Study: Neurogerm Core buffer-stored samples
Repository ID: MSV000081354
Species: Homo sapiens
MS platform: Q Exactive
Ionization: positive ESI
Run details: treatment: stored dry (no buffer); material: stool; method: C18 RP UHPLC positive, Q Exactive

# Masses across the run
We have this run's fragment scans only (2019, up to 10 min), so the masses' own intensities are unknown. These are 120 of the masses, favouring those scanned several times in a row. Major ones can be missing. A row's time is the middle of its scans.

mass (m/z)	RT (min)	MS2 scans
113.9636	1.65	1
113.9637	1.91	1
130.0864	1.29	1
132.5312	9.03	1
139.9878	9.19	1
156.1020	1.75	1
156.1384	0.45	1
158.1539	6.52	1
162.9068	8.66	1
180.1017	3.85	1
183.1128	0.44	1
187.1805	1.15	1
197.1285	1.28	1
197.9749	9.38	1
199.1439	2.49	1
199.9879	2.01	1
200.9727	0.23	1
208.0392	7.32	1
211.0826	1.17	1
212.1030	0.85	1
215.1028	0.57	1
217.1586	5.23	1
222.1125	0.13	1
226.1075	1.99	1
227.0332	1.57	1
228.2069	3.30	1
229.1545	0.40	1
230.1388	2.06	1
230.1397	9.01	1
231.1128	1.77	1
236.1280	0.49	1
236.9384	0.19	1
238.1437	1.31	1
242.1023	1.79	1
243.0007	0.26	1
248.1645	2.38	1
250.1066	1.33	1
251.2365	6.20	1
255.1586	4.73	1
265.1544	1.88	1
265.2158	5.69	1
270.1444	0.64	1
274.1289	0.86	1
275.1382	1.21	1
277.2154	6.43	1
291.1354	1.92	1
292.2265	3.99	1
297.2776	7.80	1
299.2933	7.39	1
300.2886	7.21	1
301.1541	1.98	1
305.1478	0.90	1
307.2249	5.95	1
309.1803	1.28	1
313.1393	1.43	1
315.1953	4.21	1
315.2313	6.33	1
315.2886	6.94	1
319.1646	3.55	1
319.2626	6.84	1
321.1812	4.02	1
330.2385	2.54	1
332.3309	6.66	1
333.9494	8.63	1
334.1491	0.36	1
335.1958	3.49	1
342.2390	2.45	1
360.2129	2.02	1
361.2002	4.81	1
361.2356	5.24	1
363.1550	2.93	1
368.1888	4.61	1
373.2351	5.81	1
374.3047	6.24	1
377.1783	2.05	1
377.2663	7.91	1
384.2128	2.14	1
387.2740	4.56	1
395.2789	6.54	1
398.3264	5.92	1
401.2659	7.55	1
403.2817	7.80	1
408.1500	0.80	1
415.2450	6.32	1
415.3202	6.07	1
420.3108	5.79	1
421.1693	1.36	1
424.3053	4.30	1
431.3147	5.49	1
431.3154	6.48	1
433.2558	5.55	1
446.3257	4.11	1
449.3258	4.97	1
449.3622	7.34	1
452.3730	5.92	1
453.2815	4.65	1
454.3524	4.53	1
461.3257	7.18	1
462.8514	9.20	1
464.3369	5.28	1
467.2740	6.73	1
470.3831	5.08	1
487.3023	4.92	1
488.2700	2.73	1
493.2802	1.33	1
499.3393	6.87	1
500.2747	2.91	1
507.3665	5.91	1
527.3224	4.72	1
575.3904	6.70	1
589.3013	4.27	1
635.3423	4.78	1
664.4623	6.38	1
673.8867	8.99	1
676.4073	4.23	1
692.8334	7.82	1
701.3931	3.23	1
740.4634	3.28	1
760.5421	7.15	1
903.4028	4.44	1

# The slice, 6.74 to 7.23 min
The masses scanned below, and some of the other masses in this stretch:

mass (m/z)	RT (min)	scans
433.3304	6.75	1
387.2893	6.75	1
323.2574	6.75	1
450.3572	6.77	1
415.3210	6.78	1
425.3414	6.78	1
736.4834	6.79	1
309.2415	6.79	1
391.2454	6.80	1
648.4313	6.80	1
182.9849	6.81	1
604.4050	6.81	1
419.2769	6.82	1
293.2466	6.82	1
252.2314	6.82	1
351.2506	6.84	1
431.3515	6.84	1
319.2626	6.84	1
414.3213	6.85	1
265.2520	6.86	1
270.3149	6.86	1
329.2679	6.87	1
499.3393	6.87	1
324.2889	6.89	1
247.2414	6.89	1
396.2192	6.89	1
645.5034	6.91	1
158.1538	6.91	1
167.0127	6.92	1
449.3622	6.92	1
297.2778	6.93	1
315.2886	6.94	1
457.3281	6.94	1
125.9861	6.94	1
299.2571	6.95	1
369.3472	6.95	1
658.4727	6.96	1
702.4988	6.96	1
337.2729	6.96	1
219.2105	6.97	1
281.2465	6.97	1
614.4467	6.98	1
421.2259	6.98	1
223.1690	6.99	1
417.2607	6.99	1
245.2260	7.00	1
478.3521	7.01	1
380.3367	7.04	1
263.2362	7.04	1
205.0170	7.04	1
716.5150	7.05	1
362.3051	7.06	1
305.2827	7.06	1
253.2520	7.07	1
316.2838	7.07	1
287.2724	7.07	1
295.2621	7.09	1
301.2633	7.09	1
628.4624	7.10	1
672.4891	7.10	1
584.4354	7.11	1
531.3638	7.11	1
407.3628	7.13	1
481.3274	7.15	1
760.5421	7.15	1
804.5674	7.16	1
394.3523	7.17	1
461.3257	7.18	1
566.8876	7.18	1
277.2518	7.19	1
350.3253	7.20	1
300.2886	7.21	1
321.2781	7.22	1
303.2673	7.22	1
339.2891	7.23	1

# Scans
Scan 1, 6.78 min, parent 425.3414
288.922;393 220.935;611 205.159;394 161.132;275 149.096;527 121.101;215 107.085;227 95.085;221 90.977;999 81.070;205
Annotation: Best ion formula, uncertain: C29H45O2+. Estimated probability 0.59.
Assigned peaks: 81.070: C6H9+; 95.085: C7H11+; 107.085: C8H11+; 121.101: C9H13+; 149.096: C10H13O+; 161.132: C12H17+; 205.159: C14H21O+

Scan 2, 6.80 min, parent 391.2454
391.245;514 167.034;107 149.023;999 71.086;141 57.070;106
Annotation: Best ion formula, uncertain: C21H36NaO5+. Another ion of the same compound would help confirm this. Estimated probability 0.88.
Assigned peaks: 57.070: C4H9+; 71.086: C5H11+; 149.023: C8H5O3+; 167.034: C8H7O4+; 391.245: precursor

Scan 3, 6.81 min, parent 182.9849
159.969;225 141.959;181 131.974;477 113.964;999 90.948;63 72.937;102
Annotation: Likely inorganic or metal-containing ion. Estimated probability 0.80.

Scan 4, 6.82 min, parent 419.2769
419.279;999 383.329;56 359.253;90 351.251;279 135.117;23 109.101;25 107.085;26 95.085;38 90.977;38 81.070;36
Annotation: Likely formula C23H40O5 ([M+Na]+, ion C23H40NaO5+). Another ion of the same compound would help confirm this. Estimated probability 0.89.
Assigned peaks: 81.070: C6H9+; 95.085: C7H11+; 107.085: C8H11+; 109.101: C8H13+; 135.117: C10H15+; 419.279: precursor

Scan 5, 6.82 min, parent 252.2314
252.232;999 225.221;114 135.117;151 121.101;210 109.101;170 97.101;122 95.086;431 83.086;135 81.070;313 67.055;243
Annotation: Best ion formula, uncertain: C16H30NO+. Estimated probability 0.79.
Assigned peaks: 67.055: C5H7+; 81.070: C6H9+; 83.086: C6H11+; 95.086: C7H11+; 97.101: C7H13+; 109.101: C8H13+; 121.101: C9H13+; 135.117: C10H15+; 225.221: C15H29O+ (HCN lost); 252.232: precursor

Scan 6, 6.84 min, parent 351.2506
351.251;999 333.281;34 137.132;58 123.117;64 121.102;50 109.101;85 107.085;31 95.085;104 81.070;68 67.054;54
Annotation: Best ion formula, uncertain: C21H35O4+. A better scan would help confirm this. Estimated probability 0.90.
Assigned peaks: 67.054: C5H7+; 81.070: C6H9+; 95.085: C7H11+; 107.085: C8H11+; 109.101: C8H13+; 121.102: C9H13+; 123.117: C9H15+; 137.132: C10H17+; 351.251: precursor

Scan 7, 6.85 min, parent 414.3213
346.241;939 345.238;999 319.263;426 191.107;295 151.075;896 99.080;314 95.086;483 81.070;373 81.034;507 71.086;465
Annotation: Elutes with scan 4, and together they fit one molecule, C23H40O5, as [M+Na]+ there and [M+NH4]+ here. The ion is then C23H44NO5+.
Ranked candidates for C23H40O5 [M+NH4]+: CCCCCCC(C)(C)c1ccc(OCCOCCOCCOCCO)cc1 0.28; nonoxynol 4, CCCCCCCCCc1ccc(OCCOCCOCCOCCO)cc1 0.15; not listed 0.57
Assigned peaks: 71.086: C5H11+; 81.034: C5H5O+; 81.070: C6H9+; 95.086: C7H11+; 99.080: C6H11O+; 151.075: C9H11O2+; 191.107: C12H15O2+; 319.263: C21H35O2+

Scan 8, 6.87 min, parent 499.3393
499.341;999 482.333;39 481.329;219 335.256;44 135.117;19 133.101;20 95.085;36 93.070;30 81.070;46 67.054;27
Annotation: Best ion formula, uncertain: C29H48NaO5+. Estimated probability 0.57.
Assigned peaks: 67.054: C5H7+; 81.070: C6H9+; 93.070: C7H9+; 95.085: C7H11+; 133.101: C10H13+; 135.117: C10H15+; 481.329: C29H46NaO4+ (H2O lost); 499.341: precursor

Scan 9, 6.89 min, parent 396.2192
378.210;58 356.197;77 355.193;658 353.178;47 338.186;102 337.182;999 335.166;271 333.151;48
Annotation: Candidate ion formulas, none certain: C21H34NO4S+, score 0.90. The first would be C21H33NO4S as [M+H]+. Assuming C21H34NO4S+: peaks explained: 378.210 C21H32NO3S+, 355.193 C19H31O4S+, 353.178 C19H29O4S+, 337.182 C19H29O3S+, 335.166 C19H27O3S+, 333.151 C19H25O3S+. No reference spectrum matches.

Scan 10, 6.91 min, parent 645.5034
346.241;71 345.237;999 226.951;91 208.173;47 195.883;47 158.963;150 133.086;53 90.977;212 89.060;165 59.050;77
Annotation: Small ions: 133.086 C6H13O3+, 89.060 C4H9O2+, 59.050 C3H7O+. Candidate ion formulas, none certain: C35H69N2O8+, score 0.21. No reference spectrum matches.

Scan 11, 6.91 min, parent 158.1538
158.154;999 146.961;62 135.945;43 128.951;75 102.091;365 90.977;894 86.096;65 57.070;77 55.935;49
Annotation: Likely formula C9H19NO ([M+H]+, ion C9H20NO+).

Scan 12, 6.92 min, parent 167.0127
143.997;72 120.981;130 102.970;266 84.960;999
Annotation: Likely inorganic or metal-containing ion. Estimated probability 0.80.

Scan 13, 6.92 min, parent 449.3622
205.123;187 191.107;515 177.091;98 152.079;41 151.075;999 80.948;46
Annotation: Best ion formula, uncertain: C28H49O4+. Estimated probability 0.69.
Assigned peaks: 151.075: C9H11O2+; 177.091: C11H13O2+; 191.107: C12H15O2+; 205.123: C13H17O2+

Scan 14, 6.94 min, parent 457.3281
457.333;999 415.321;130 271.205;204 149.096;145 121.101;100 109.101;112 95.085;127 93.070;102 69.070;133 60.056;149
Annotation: Small ions: 121.101 C9H13+, 109.101 C8H13+, 95.085 C7H11+, 93.070 C7H9+, 69.070 C5H9+. Candidate ion formulas, none certain: C29H45O4+, score 0.18. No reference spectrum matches.

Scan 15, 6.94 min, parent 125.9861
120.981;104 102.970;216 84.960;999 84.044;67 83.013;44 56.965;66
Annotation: Likely calcium adduct ion: CaC3H4NO2+. Estimated probability 0.65.

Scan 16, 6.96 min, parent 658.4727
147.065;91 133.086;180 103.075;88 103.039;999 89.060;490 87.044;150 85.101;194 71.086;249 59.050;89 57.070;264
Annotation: Tentatively CCCCCCCCCCCCOCCOCCOCCOCCOCCOCCOCCOCCOCCOCC(=O)O or a related isomer (C32H64O12, [M+NH4]+). Estimated probability 0.70.
Assigned peaks: 57.070: C4H9+; 59.050: C3H7O+; 71.086: C5H11+; 85.101: C6H13+; 87.044: C4H7O2+; 89.060: C4H9O2+; 103.039: C4H7O3+; 103.075: C5H11O2+; 133.086: C6H13O3+; 147.065: C6H11O4+

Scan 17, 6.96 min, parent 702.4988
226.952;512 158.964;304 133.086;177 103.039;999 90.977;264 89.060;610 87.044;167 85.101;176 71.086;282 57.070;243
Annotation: Tentatively CCCCCCCCCCCCOCCOCCOCCOCCOCCOCCOCCOCCOCCOCCOCC(=O)O or a related isomer (C34H68O13, [M+NH4]+). Estimated probability 0.52.
Assigned peaks: 57.070: C4H9+; 71.086: C5H11+; 85.101: C6H13+; 87.044: C4H7O2+; 89.060: C4H9O2+; 103.039: C4H7O3+; 133.086: C6H13O3+

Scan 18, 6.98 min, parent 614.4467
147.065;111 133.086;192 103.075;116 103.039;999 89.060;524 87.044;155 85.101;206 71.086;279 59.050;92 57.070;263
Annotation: [M+NH4]+ of C30H60O11; probably CCCCCCCCCCCCOCCOCCOCCOCCOCCOCCOCCOCCOCC(=O)O or a near isomer. Estimated probability 0.73.
Assigned peaks: 57.070: C4H9+; 59.050: C3H7O+; 71.086: C5H11+; 85.101: C6H13+; 87.044: C4H7O2+; 89.060: C4H9O2+; 103.039: C4H7O3+; 103.075: C5H11O2+; 133.086: C6H13O3+; 147.065: C6H11O4+

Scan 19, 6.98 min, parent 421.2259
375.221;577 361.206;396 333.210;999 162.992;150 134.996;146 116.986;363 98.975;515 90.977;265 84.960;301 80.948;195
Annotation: Mass differences fit CH2O2 to 375.221, C2H4O2 to 361.206. No formula scored well. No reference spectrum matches.

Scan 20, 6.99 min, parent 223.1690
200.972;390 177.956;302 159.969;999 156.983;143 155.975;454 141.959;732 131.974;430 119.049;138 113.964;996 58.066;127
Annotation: Best ion formula, uncertain: C14H23O2+. A better scan would help confirm this. Much of the strong signal is not assigned to this ion.

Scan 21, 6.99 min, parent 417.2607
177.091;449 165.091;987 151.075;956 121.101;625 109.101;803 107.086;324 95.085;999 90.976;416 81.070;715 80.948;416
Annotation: Small ions: 121.101 C9H13+, 109.101 C8H13+, 107.086 C8H11+, 95.085 C7H11+, 81.070 C6H9+. Candidate ion formulas, none certain: C23H38NaO5+, score 0.18. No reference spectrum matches.

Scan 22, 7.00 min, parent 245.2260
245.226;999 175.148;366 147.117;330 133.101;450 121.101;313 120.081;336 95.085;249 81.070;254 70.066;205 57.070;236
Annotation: Small ions: 147.117 C11H15+, 133.101 C10H13+, 121.101 C9H13+, 95.085 C7H11+, 81.070 C6H9+, 57.070 C4H9+. No formula scored well. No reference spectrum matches.

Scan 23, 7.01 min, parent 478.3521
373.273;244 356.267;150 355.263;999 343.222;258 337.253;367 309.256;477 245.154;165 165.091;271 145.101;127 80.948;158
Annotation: Composition C28H48NO5+; not identified further. Much of the strong signal is not assigned to this ion.

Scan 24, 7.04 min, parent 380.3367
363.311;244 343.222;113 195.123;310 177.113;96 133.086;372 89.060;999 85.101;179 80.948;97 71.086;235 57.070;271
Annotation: [M+NH4]+ of C20H42O5; probably 3,6,9,12-Tetraoxatetracosan-1-ol, CCCCCCCCCCCCOCCOCCOCCOCCO or a near isomer. Estimated probability 0.78.
Assigned peaks: 57.070: C4H9+; 71.086: C5H11+; 85.101: C6H13+; 195.123: C8H19O5+; 363.311: C20H43O5+ (NH3 lost)

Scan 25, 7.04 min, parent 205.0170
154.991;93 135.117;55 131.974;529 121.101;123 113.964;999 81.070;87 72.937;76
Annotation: Likely iron adduct ion: FeC7H9N4+. Estimated probability 0.71.

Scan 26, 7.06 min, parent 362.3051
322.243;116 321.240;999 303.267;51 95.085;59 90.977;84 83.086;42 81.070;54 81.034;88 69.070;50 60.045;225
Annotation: Composition C23H40NO2+; not identified further. Much of the strong signal is not assigned to this ion.

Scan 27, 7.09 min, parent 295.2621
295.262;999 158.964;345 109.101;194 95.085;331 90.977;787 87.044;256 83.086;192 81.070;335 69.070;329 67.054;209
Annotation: Composition C19H35O2+; not identified further. Estimated probability 1.00.
Assigned peaks: 67.054: C5H7+; 69.070: C5H9+; 81.070: C6H9+; 83.086: C6H11+; 87.044: C4H7O2+; 95.085: C7H11+; 109.101: C8H13+; 295.262: precursor

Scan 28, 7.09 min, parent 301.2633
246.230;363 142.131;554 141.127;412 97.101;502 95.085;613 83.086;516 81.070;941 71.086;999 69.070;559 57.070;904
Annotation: Small ions: 97.101 C7H13+, 95.085 C7H11+, 83.086 C6H11+, 81.070 C6H9+, 71.086 C5H11+, 69.070 C5H9+, 57.070 C4H9+. Candidate ion formulas, none certain: C20H33N2+, score 0.25. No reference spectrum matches.

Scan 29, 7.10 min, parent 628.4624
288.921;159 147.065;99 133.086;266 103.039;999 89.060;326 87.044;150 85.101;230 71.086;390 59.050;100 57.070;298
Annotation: Tentatively CCCCCCCCCCCCCOCCOCCOCCOCCOCCOCCOCCOCCOCC(=O)O or a related isomer (C31H62O11, [M+NH4]+). Estimated probability 0.57.
Assigned peaks: 57.070: C4H9+; 59.050: C3H7O+; 71.086: C5H11+; 85.101: C6H13+; 87.044: C4H7O2+; 89.060: C4H9O2+; 103.039: C4H7O3+; 133.086: C6H13O3+; 147.065: C6H11O4+

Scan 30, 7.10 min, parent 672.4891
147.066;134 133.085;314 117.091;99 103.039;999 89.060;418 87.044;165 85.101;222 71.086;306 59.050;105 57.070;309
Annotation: Tentatively CCCCCCCCCCCCCOCCOCCOCCOCCOCCOCCOCCOCCOCCOCC(=O)O or a related isomer (C33H66O12, [M+NH4]+). Estimated probability 0.53. Class: Carboxylic acids and derivatives.
Assigned peaks: 57.070: C4H9+; 59.050: C3H7O+; 71.086: C5H11+; 85.101: C6H13+; 87.044: C4H7O2+; 89.060: C4H9O2+; 103.039: C4H7O3+; 117.091: C6H13O2+; 133.085: C6H13O3+; 147.066: C6H11O4+

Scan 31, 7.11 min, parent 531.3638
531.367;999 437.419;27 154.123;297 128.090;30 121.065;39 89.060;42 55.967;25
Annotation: Best ion formula, uncertain: C30H52NaO6+. A better scan would help confirm this.

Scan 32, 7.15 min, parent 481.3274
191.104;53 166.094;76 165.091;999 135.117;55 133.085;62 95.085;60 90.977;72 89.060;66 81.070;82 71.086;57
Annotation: Best ion formula, uncertain: C29H46NaO4+. Estimated probability 0.51.
Assigned peaks: 71.086: C5H11+; 81.070: C6H9+; 95.085: C7H11+; 135.117: C10H15+; 165.091: C10H13O2+; 191.104: C10H16NaO2+

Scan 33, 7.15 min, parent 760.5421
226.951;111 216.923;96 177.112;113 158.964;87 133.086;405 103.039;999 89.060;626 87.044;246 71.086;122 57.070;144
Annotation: Tentatively CCCCCCCCCCCCCOCCOCCOCCOCCOCCOCCOCCOCCOCCOCCOCCOCC(=O)O or a related isomer (C37H74O14, [M+NH4]+). Estimated probability 0.56.
Assigned peaks: 57.070: C4H9+; 71.086: C5H11+; 87.044: C4H7O2+; 89.060: C4H9O2+; 103.039: C4H7O3+; 133.086: C6H13O3+; 177.112: C8H17O4+

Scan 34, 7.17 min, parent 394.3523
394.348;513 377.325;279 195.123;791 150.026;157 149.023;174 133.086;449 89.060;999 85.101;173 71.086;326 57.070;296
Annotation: Mass differences fit NH3 to 377.325. Small ions: 89.060 C4H9O2+, 85.101 C6H13+, 71.086 C5H11+, 57.070 C4H9+. No formula scored well. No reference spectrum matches.

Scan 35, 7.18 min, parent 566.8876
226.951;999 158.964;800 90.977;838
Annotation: Likely salt cluster ion. Estimated probability 0.80.

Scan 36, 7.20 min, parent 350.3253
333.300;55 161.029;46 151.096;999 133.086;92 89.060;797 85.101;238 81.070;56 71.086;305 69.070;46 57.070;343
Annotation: Tentatively 2-[2-(2-tridecoxyethoxy)ethoxy]ethanol, CCCCCCCCCCCCCOCCOCCOCCO or a related isomer (C19H40O4, [M+NH4]+). Estimated probability 0.58.
Assigned peaks: 57.070: C4H9+; 69.070: C5H9+; 71.086: C5H11+; 81.070: C6H9+; 85.101: C6H13+; 151.096: C6H15O4+; 333.300: C19H41O4+ (NH3 lost)

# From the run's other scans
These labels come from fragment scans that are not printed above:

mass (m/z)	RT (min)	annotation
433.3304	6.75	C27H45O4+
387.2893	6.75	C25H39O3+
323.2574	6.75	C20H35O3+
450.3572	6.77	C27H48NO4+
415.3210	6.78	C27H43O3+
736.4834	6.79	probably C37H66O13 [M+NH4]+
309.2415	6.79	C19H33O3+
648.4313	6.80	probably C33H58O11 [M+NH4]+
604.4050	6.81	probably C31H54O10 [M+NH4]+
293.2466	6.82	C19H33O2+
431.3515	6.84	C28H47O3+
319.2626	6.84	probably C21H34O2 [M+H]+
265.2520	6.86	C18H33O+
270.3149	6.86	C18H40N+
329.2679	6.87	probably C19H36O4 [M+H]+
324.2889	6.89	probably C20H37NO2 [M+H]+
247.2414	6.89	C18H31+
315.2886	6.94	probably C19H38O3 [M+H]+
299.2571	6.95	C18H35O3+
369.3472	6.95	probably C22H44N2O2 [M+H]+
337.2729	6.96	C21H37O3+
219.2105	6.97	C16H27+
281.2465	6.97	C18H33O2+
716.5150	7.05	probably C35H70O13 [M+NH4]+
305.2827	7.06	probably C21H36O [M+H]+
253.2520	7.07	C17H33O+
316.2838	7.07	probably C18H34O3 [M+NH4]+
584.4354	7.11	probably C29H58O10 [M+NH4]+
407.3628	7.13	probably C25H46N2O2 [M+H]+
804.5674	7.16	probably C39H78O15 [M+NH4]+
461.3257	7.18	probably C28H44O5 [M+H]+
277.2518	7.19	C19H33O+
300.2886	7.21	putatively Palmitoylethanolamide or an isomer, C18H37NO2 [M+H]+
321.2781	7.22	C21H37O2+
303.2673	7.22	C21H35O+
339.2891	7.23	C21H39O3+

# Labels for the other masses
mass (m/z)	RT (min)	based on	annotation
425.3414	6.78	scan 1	tentatively C29H45O2+
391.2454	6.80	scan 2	tentatively C21H36NaO5+
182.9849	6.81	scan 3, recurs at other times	probably an inorganic or metal-containing ion (perhaps background, or a peak's tail)
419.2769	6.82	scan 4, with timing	probably [M+Na]+ of the molecule that gives 414.3213 (C23H40O5)
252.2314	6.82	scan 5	tentatively C16H30NO+
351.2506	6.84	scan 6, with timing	tentatively C21H35O4+, though it may just be [M+Na]+ of the molecule that gives 329.2679 (C19H36O4)
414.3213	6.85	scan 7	probably C23H40O5 [M+NH4]+
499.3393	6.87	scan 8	tentatively C29H48NaO5+
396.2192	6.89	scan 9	unknown
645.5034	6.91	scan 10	unknown
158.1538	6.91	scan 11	probably C9H19NO [M+H]+
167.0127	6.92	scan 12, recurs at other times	probably an inorganic or metal-containing ion (perhaps background, or a peak's tail)
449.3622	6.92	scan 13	tentatively C28H49O4+
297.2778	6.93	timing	probably [M+H-H2O]+ of the molecule that gives 315.2886 (C19H38O3)
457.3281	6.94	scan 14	unknown
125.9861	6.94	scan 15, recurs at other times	probably a calcium adduct ion (perhaps background, or a peak's tail)
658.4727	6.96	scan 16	tentatively CCCCCCCCCCCCOCCOCCOCCOCCOCCOCCOCCOCCOCCOCC(=O)O or an isomer, C32H64O12 [M+NH4]+, usually a lab contaminant
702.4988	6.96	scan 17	tentatively CCCCCCCCCCCCOCCOCCOCCOCCOCCOCCOCCOCCOCCOCCOCC(=O)O or an isomer, C34H68O13 [M+NH4]+, usually a lab contaminant
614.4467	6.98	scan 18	likely CCCCCCCCCCCCOCCOCCOCCOCCOCCOCCOCCOCCOCC(=O)O or an isomer, C30H60O11 [M+NH4]+, usually a lab contaminant
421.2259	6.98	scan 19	unknown
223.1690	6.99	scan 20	tentatively C14H23O2+ (the spectrum may be mixed)
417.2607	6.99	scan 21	unknown
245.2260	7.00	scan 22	unknown
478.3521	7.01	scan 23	probably C28H48NO5+ (the spectrum may be mixed)
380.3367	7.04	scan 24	likely 3,6,9,12-Tetraoxatetracosan-1-ol or an isomer, C20H42O5 [M+NH4]+, usually a lab contaminant
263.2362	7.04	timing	probably [M+H-2H2O]+ of the molecule that gives 316.2838 (C18H34O3)
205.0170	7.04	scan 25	probably an iron adduct ion
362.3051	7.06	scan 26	probably C23H40NO2+ (the spectrum may be mixed)
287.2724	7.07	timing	probably [M+H-H2O]+ of the molecule that gives 305.2827 (C21H36O)
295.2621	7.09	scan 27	C19H35O2+
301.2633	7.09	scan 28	unknown
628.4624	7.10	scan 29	tentatively CCCCCCCCCCCCCOCCOCCOCCOCCOCCOCCOCCOCCOCC(=O)O or an isomer, C31H62O11 [M+NH4]+, usually a lab contaminant
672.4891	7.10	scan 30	tentatively CCCCCCCCCCCCCOCCOCCOCCOCCOCCOCCOCCOCCOCCOCC(=O)O or an isomer, C33H66O12 [M+NH4]+, usually a lab contaminant
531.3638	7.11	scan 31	tentatively C30H52NaO6+
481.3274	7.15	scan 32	tentatively C29H46NaO4+
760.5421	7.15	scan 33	tentatively CCCCCCCCCCCCCOCCOCCOCCOCCOCCOCCOCCOCCOCCOCCOCCOCC(=O)O or an isomer, C37H74O14 [M+NH4]+, usually a lab contaminant
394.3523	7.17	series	likely an ethoxylated polymer, in a series 44.026 Da apart in neutral mass
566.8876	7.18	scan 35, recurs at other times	probably a salt cluster ion (perhaps background, or a peak's tail)
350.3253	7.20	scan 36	tentatively 2-[2-(2-tridecoxyethoxy)ethoxy]ethanol or an isomer, C19H40O4 [M+NH4]+, usually a lab contaminant

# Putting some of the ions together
- At 6.85 min, 2 masses probably come from one molecule, C23H40O5: 414.3213 [M+NH4]+ and 419.2769 [M+Na]+.
- At 6.94 min, 2 masses probably come from one molecule, C19H38O3: 315.2886 [M+H]+ and 297.2778 [M+H-H2O]+.
- At 7.06 min, 2 masses probably come from one molecule, C21H36O: 305.2827 [M+H]+ and 287.2724 [M+H-H2O]+.
- At 7.07 min, 2 masses probably come from one molecule, C18H34O3: 316.2838 [M+NH4]+ and 263.2362 [M+H-2H2O]+.